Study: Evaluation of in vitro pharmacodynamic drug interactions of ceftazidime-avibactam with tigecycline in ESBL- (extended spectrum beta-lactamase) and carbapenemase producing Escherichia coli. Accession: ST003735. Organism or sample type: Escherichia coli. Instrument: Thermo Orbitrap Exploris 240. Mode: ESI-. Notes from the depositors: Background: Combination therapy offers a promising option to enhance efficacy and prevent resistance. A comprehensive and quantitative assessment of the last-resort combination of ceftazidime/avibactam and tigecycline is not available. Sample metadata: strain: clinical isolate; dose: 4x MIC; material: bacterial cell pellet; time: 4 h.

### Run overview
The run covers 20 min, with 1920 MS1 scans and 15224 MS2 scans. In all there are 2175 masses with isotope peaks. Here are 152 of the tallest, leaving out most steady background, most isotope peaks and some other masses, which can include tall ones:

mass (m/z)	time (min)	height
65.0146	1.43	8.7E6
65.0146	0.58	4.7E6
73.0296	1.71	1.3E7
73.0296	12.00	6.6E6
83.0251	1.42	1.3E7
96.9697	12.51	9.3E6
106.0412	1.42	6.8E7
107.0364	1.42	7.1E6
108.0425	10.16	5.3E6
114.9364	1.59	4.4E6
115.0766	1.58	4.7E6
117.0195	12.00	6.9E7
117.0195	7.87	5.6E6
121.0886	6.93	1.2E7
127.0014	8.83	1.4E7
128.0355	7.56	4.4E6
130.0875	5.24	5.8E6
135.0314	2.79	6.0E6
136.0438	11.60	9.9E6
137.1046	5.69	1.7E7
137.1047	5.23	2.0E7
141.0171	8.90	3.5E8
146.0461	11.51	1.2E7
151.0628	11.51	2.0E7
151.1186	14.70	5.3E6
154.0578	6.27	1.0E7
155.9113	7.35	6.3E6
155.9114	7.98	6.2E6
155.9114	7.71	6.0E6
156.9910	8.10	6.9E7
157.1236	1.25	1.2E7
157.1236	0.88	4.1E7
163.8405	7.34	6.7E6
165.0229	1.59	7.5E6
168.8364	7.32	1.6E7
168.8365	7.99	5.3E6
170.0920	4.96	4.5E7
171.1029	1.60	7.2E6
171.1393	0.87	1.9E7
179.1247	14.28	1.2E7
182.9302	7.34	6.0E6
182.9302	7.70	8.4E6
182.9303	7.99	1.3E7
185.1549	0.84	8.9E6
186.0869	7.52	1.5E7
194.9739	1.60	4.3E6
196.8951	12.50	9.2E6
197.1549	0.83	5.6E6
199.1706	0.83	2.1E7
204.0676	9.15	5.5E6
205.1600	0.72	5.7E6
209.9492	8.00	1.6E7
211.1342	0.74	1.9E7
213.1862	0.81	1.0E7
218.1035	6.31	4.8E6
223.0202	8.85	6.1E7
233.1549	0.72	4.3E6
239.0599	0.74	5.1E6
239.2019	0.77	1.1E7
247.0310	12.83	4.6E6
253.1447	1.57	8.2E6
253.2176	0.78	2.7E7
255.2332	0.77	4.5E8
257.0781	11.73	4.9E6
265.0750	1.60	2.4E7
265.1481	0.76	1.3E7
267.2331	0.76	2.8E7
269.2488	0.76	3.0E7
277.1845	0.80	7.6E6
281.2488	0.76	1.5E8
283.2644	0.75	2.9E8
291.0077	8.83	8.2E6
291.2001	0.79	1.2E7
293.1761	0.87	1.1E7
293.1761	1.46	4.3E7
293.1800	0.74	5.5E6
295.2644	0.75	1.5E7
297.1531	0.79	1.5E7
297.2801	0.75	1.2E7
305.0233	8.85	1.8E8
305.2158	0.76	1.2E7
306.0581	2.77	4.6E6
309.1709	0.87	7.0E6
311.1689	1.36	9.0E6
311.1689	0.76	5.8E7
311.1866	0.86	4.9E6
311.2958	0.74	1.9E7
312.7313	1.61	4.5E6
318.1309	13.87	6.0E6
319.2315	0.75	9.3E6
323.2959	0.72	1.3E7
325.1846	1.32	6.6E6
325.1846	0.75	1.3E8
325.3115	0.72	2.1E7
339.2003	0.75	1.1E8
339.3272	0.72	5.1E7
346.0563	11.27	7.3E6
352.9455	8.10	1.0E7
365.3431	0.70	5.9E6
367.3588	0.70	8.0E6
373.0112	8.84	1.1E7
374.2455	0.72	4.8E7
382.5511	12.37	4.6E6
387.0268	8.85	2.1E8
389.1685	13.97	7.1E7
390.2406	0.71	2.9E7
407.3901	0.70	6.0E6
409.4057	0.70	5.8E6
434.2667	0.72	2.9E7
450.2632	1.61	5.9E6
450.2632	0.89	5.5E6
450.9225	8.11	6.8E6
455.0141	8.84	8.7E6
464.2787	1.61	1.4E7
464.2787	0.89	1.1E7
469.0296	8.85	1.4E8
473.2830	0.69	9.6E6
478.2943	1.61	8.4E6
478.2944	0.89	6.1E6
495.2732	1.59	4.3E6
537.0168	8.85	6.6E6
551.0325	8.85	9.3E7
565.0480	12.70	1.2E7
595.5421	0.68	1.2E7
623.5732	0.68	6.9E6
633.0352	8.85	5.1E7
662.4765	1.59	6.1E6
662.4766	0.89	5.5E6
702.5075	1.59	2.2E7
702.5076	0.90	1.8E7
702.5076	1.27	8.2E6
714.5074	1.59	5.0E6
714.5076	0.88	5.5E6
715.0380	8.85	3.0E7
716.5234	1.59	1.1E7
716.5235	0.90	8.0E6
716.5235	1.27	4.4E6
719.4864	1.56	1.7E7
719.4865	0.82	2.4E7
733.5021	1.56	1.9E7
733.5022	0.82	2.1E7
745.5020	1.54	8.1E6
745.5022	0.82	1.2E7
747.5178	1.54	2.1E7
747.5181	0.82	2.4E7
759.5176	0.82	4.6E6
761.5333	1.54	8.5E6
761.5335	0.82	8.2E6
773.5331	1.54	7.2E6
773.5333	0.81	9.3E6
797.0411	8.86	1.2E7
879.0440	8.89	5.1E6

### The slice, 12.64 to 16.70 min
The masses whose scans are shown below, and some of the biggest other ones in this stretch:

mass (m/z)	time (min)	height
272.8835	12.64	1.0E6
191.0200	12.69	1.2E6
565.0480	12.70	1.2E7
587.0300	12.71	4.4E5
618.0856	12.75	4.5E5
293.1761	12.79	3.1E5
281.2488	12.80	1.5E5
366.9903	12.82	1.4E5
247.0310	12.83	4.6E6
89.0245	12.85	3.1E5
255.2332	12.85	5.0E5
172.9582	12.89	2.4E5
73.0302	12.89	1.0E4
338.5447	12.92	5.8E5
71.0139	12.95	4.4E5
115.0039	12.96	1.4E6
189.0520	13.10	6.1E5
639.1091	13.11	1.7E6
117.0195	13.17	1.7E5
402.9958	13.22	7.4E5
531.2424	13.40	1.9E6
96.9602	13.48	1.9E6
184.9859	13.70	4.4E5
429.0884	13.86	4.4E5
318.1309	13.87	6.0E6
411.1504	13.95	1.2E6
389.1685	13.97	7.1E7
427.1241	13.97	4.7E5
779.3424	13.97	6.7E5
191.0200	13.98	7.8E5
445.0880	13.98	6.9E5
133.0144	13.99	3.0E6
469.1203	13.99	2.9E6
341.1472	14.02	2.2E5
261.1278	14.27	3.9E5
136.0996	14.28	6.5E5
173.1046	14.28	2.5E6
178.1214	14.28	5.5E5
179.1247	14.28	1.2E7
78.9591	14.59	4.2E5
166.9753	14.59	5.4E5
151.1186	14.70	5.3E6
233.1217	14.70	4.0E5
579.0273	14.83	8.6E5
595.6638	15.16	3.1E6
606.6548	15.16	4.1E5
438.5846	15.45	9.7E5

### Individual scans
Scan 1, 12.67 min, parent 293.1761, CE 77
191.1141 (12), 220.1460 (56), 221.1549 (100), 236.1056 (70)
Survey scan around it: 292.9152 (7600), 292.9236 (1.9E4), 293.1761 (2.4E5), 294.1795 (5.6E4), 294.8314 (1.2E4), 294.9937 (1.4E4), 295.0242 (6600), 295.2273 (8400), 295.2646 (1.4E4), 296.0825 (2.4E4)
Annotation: Ion C17H25O4-, likely [M-H]- of C17H26O4; structure open. (p = 0.97).
Possible structures for C17H26O4 [M-H]- (probability):
CC(C)(C)C1=CC(O)(CCC(=O)O)C=C(C(C)(C)C)C1=O, p=36%
CCOC(=O)C1=CC(O)(C(C)(C)C)C(=O)C(C(C)(C)C)=C1, p=4%
(3,5-ditert-butyl-4-hydroxyphenyl) 3-hydroxypropanoate, CC(C)(C)c1cc(OC(=O)CCO)cc(C(C)(C)C)c1O, p=4%
not listed, p=56%
Peak assignments:
221.1549 = C14H21O2- (loss of C3H4O2)
236.1056 = C13H16O4-•

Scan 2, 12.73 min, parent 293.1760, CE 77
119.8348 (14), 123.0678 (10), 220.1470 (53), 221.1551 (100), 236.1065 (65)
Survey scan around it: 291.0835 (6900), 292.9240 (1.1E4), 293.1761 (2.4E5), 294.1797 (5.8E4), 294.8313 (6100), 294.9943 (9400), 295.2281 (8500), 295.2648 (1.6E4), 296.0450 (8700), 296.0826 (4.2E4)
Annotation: Ion C17H25O4-, likely [M-H]- of C17H26O4; structure open. (p = 0.96).
Possible structures for C17H26O4 [M-H]- (probability):
CC(C)(C)C1=CC(O)(CCC(=O)O)C=C(C(C)(C)C)C1=O, p=36%
CCOC(=O)C1=CC(O)(C(C)(C)C)C(=O)C(C(C)(C)C)=C1, p=4%
(3,5-ditert-butyl-4-hydroxyphenyl) 3-hydroxypropanoate, CC(C)(C)c1cc(OC(=O)CCO)cc(C(C)(C)C)c1O, p=4%
not listed, p=56%
Peak assignments:
220.1470 = C14H20O2-•
221.1551 = C14H21O2- (loss of C3H4O2)
236.1065 = C13H16O4-•

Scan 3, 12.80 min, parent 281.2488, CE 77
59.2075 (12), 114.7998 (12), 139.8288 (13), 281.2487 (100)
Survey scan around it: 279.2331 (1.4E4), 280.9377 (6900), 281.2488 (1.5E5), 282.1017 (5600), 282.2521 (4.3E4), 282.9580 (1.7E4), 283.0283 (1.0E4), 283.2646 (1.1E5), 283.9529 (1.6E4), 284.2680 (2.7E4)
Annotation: The ion is C18H33O2-. A better scan would help confirm this.

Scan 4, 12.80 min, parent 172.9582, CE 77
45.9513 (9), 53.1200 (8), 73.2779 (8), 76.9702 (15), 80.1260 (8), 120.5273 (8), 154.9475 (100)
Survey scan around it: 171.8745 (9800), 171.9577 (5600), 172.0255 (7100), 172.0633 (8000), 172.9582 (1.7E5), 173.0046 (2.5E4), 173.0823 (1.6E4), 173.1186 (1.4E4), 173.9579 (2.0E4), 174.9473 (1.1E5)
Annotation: Ion formula probably C2H5O5S2-. A better scan would help confirm this. (p = 0.83).
Peak assignments:
76.9702 = CHO2S- (loss of CH4O3S)
154.9475 = C2H3O4S2- (loss of H2O)

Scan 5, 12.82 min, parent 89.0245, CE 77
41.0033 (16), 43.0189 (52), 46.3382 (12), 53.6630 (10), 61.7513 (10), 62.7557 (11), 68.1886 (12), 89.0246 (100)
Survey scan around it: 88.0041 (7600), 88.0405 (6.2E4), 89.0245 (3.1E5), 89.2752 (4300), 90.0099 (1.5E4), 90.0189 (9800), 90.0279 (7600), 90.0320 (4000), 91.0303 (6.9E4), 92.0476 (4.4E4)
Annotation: The ion is C3H5O3-. (p = 1.00).
Peak assignments:
41.0033 = C2HO- (loss of CH4O2)
43.0189 = C2H3O- (loss of CH2O2)
89.0246 = C3H5O3- precursor

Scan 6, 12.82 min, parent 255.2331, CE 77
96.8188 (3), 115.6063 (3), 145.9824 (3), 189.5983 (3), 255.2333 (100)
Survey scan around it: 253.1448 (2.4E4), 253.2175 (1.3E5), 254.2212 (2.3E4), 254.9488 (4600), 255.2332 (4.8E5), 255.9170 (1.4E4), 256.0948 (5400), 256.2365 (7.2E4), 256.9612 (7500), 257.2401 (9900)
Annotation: Ion formula probably C16H31O2-. A better scan would help confirm this.

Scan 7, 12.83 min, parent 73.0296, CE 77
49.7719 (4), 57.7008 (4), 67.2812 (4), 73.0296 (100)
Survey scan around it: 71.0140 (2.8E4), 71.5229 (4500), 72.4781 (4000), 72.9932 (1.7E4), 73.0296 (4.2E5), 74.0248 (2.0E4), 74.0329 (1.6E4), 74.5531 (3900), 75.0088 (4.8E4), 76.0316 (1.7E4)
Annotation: The ion is C3H5O2-. A better scan would help confirm this.

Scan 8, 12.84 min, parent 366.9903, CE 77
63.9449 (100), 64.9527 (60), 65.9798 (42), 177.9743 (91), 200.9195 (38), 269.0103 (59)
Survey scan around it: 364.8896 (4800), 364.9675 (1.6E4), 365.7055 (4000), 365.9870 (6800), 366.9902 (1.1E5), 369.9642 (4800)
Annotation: Likely inorganic or metal-containing ion. (p = 0.65)

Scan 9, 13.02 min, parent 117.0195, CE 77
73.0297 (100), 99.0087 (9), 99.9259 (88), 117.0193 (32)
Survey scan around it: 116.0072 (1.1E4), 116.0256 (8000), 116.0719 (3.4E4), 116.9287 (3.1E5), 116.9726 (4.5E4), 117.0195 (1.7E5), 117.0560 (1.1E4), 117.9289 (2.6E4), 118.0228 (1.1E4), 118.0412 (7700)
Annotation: The ion is C4H5O4-. (p = 1.00).
Peak assignments:
73.0297 = C3H5O2- (loss of CO2)
99.0087 = C4H3O3- (loss of H2O)
117.0193 = C4H5O4- precursor

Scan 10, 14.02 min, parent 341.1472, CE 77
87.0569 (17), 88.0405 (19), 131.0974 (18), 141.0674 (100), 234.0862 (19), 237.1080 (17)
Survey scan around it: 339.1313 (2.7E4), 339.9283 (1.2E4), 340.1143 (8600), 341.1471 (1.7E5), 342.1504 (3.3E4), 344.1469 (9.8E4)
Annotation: Formula candidates: C14H21N4O6-, score 0.29.

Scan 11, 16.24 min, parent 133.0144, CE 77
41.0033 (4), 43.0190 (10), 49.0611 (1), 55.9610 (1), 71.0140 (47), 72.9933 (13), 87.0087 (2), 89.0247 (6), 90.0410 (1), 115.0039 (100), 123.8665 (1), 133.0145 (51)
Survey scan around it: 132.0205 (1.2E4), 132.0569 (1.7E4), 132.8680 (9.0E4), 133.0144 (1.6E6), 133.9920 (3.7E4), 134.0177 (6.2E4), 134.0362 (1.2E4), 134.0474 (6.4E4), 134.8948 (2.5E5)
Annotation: [M-H]-, C4H6O5, O=C(O)CC(O)C(=O)O, Malic acid [level 2].
Peak assignments:
41.0033 = C2HO- (loss of C2H4O4)
43.0190 = C2H3O- (loss of C2H2O4)
71.0140 = C3H3O2- (loss of CH2O3)
72.9933 = C2HO3- (loss of C2H4O2)
87.0087 = C3H3O3- (loss of CH2O2)
89.0247 = C3H5O3- (loss of CO2)
115.0039 = C4H3O4- (loss of H2O)
133.0145 = C4H5O5- precursor

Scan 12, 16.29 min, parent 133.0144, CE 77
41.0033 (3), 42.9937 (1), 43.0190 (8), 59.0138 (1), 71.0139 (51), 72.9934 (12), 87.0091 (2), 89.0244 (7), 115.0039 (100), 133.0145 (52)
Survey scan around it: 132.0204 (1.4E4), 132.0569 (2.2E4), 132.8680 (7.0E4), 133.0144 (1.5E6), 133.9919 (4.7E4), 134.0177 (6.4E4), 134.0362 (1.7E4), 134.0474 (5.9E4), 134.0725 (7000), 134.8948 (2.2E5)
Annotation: Putatively Malic acid (C4H6O5, [M-H]-): O=C(O)CC(O)C(=O)O.
Peak assignments:
41.0033 = C2HO- (loss of C2H4O4)
43.0190 = C2H3O- (loss of C2H2O4)
59.0138 = C2H3O2- acetate or sugar cross-ring ion
71.0139 = C3H3O2- (loss of CH2O3)
72.9934 = C2HO3- (loss of C2H4O2)
87.0091 = C3H3O3- (loss of CH2O2)
89.0244 = C3H5O3- (loss of CO2)
115.0039 = C4H3O4- (loss of H2O)
133.0145 = C4H5O5- precursor

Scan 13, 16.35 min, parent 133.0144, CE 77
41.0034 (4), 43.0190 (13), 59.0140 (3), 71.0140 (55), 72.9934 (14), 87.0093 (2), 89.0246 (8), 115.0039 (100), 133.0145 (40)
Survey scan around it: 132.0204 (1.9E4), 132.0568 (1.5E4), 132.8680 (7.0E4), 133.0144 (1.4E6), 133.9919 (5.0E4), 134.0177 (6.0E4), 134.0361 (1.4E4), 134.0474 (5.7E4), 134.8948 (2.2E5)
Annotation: Malic acid, C4H6O5, [M-H]-, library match (level 2). SMILES O=C(O)CC(O)C(=O)O Regioisomers cannot be ruled out by MS2.
Peak assignments:
41.0034 = C2HO- (loss of C2H4O4)
43.0190 = C2H3O- (loss of C2H2O4)
59.0140 = C2H3O2- acetate or sugar cross-ring ion
71.0140 = C3H3O2- (loss of CH2O3)
72.9934 = C2HO3- (loss of C2H4O2)
87.0093 = C3H3O3- (loss of CH2O2)
89.0246 = C3H5O3- (loss of CO2)
115.0039 = C4H3O4- (loss of H2O)
133.0145 = C4H5O5- precursor

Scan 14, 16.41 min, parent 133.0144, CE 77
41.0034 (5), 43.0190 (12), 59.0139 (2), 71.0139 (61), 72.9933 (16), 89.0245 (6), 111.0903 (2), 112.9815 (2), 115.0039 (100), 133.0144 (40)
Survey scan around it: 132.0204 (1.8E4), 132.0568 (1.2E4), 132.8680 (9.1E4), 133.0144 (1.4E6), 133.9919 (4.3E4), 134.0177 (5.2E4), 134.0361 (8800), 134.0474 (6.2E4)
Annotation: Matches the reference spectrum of Malic acid. Formula C4H6O5, ion [M-H]-, structure C(O)(CC(=O)O)C(=O)O.
Peak assignments:
41.0034 = C2HO- (loss of C2H4O4)
43.0190 = C2H3O- (loss of C2H2O4)
59.0139 = C2H3O2- acetate or sugar cross-ring ion
71.0139 = C3H3O2- (loss of CH2O3)
72.9933 = C2HO3- (loss of C2H4O2)
89.0245 = C3H5O3- (loss of CO2)
115.0039 = C4H3O4- (loss of H2O)
133.0144 = C4H5O5- precursor

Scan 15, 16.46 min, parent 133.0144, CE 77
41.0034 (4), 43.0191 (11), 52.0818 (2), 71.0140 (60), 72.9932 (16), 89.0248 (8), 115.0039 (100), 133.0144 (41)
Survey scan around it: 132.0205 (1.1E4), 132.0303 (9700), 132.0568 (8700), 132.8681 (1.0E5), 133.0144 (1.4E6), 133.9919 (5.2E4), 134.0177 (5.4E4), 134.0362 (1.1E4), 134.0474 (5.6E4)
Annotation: [M-H]-, C4H6O5, O=C(O)CC(O)C(=O)O, Malic acid [level 2] A positional isomer or stereoisomer could give the same spectrum.
Peak assignments:
41.0034 = C2HO- (loss of C2H4O4)
43.0191 = C2H3O- (loss of C2H2O4)
71.0140 = C3H3O2- (loss of CH2O3)
72.9932 = C2HO3- (loss of C2H4O2)
89.0248 = C3H5O3- (loss of CO2)
115.0039 = C4H3O4- (loss of H2O)
133.0144 = C4H5O5- precursor

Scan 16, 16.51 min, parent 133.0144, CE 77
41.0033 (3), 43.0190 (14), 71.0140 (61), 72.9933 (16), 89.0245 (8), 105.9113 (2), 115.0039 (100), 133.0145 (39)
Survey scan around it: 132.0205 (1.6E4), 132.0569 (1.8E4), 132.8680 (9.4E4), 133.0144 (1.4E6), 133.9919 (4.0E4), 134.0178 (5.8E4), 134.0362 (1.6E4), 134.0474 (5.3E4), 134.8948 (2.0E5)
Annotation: Level 2: Malic acid | C4H6O5 | [M-H]- | O=C(O)CC(O)C(=O)O Isomers are not excluded.
Peak assignments:
41.0033 = C2HO- (loss of C2H4O4)
43.0190 = C2H3O- (loss of C2H2O4)
71.0140 = C3H3O2- (loss of CH2O3)
72.9933 = C2HO3- (loss of C2H4O2)
89.0245 = C3H5O3- (loss of CO2)
115.0039 = C4H3O4- (loss of H2O)
133.0145 = C4H5O5- precursor

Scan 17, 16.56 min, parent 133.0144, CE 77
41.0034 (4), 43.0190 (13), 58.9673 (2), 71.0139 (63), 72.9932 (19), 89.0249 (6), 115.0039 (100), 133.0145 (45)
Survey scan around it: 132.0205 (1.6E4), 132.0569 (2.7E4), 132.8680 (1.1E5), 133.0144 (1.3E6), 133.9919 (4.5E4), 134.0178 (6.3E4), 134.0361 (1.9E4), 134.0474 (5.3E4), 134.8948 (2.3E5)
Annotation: [M-H]-, C4H6O5, O=C(O)CC(O)C(=O)O, Malic acid [level 2].
Peak assignments:
41.0034 = C2HO- (loss of C2H4O4)
43.0190 = C2H3O- (loss of C2H2O4)
71.0139 = C3H3O2- (loss of CH2O3)
72.9932 = C2HO3- (loss of C2H4O2)
89.0249 = C3H5O3- (loss of CO2)
115.0039 = C4H3O4- (loss of H2O)
133.0145 = C4H5O5- precursor

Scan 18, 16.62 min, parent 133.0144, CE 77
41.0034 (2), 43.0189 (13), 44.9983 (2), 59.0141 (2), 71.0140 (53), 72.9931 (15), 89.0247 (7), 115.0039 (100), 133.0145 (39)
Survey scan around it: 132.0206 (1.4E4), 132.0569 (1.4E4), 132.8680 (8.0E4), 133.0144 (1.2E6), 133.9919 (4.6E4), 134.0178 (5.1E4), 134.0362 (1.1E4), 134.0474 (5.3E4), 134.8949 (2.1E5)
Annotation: Malic acid, C4H6O5, [M-H]-, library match (level 2). SMILES O=C(O)CC(O)C(=O)O A positional isomer or stereoisomer could give the same spectrum.
Peak assignments:
41.0034 = C2HO- (loss of C2H4O4)
43.0189 = C2H3O- (loss of C2H2O4)
44.9983 = CHO2- (loss of C3H4O3)
59.0141 = C2H3O2- acetate or sugar cross-ring ion
71.0140 = C3H3O2- (loss of CH2O3)
72.9931 = C2HO3- (loss of C2H4O2)
89.0247 = C3H5O3- (loss of CO2)
115.0039 = C4H3O4- (loss of H2O)
133.0145 = C4H5O5- precursor

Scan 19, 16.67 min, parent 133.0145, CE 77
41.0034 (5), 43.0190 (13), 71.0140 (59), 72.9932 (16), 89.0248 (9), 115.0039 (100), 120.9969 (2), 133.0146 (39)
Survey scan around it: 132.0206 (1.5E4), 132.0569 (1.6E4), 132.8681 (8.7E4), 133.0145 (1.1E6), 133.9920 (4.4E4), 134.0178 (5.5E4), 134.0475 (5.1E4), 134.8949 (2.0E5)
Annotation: Malic acid, C4H6O5, [M-H]-, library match (level 2). SMILES O=C(O)CC(O)C(=O)O A positional isomer or stereoisomer could give the same spectrum.
Peak assignments:
41.0034 = C2HO- (loss of C2H4O4)
43.0190 = C2H3O- (loss of C2H2O4)
71.0140 = C3H3O2- (loss of CH2O3)
72.9932 = C2HO3- (loss of C2H4O2)
89.0248 = C3H5O3- (loss of CO2)
115.0039 = C4H3O4- (loss of H2O)
133.0146 = C4H5O5- precursor

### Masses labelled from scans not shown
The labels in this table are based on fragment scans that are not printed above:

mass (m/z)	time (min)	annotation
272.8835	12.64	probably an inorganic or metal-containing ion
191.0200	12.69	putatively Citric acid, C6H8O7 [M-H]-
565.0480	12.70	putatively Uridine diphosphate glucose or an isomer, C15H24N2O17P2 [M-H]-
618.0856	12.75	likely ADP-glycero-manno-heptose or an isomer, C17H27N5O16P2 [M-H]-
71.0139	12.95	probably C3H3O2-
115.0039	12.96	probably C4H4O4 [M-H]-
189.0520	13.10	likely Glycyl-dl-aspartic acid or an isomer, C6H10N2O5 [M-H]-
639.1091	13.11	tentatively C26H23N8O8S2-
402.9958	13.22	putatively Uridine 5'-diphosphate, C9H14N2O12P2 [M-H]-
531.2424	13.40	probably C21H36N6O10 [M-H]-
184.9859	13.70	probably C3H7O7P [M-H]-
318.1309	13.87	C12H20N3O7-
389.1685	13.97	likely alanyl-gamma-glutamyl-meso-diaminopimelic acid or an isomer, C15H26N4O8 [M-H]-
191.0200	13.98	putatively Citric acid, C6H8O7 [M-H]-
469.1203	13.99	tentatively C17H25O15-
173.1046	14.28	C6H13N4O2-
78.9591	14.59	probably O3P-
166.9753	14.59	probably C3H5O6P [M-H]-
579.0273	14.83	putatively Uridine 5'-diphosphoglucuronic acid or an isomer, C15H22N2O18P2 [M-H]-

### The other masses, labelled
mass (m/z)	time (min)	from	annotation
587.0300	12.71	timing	probably [M+Na-2H]- of the molecule that gives 565.0480 (putatively Uridine diphosphate glucose or an isomer)
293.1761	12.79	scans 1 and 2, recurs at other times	probably C17H26O4 [M-H]- (perhaps background, or a peak's tail)
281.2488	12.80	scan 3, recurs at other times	probably C18H33O2- (perhaps background, or a peak's tail)
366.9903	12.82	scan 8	probably an inorganic or metal-containing ion
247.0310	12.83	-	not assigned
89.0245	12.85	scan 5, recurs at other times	C3H5O3- (perhaps background, or a peak's tail)
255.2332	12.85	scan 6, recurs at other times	tentatively C16H31O2- (perhaps background, or a peak's tail)
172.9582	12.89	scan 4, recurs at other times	tentatively C2H5O5S2- (perhaps background, or a peak's tail)
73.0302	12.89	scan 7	probably C3H5O2-
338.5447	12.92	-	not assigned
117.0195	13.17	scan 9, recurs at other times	C4H5O4- (perhaps background, or a peak's tail)
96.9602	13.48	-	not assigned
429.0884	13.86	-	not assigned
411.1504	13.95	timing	probably [M+Na-2H]- of the molecule that gives 389.1685 (C15H26N4O8)
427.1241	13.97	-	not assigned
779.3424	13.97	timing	probably [2M-H]- of the molecule that gives 389.1685 (C15H26N4O8)
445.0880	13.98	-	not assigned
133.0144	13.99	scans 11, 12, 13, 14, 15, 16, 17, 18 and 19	putatively Malic acid, C4H6O5 [M-H]-
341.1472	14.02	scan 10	not assigned
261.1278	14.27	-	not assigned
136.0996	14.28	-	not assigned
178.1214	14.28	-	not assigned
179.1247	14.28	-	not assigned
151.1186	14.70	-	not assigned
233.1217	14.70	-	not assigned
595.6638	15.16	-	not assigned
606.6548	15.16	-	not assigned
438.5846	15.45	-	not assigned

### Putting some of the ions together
- At 12.70 min, 2 masses probably come from one molecule, putatively Uridine diphosphate glucose or an isomer (C15H24N2O17P2): 565.0480 [M-H]- and 587.0300 [M+Na-2H]-.
- At 13.97 min, 3 masses probably come from one molecule, likely alanyl-gamma-glutamyl-meso-diaminopimelic acid or an isomer (C15H26N4O8): 389.1685 [M-H]-, 411.1504 [M+Na-2H]- and 779.3424 [2M-H]-.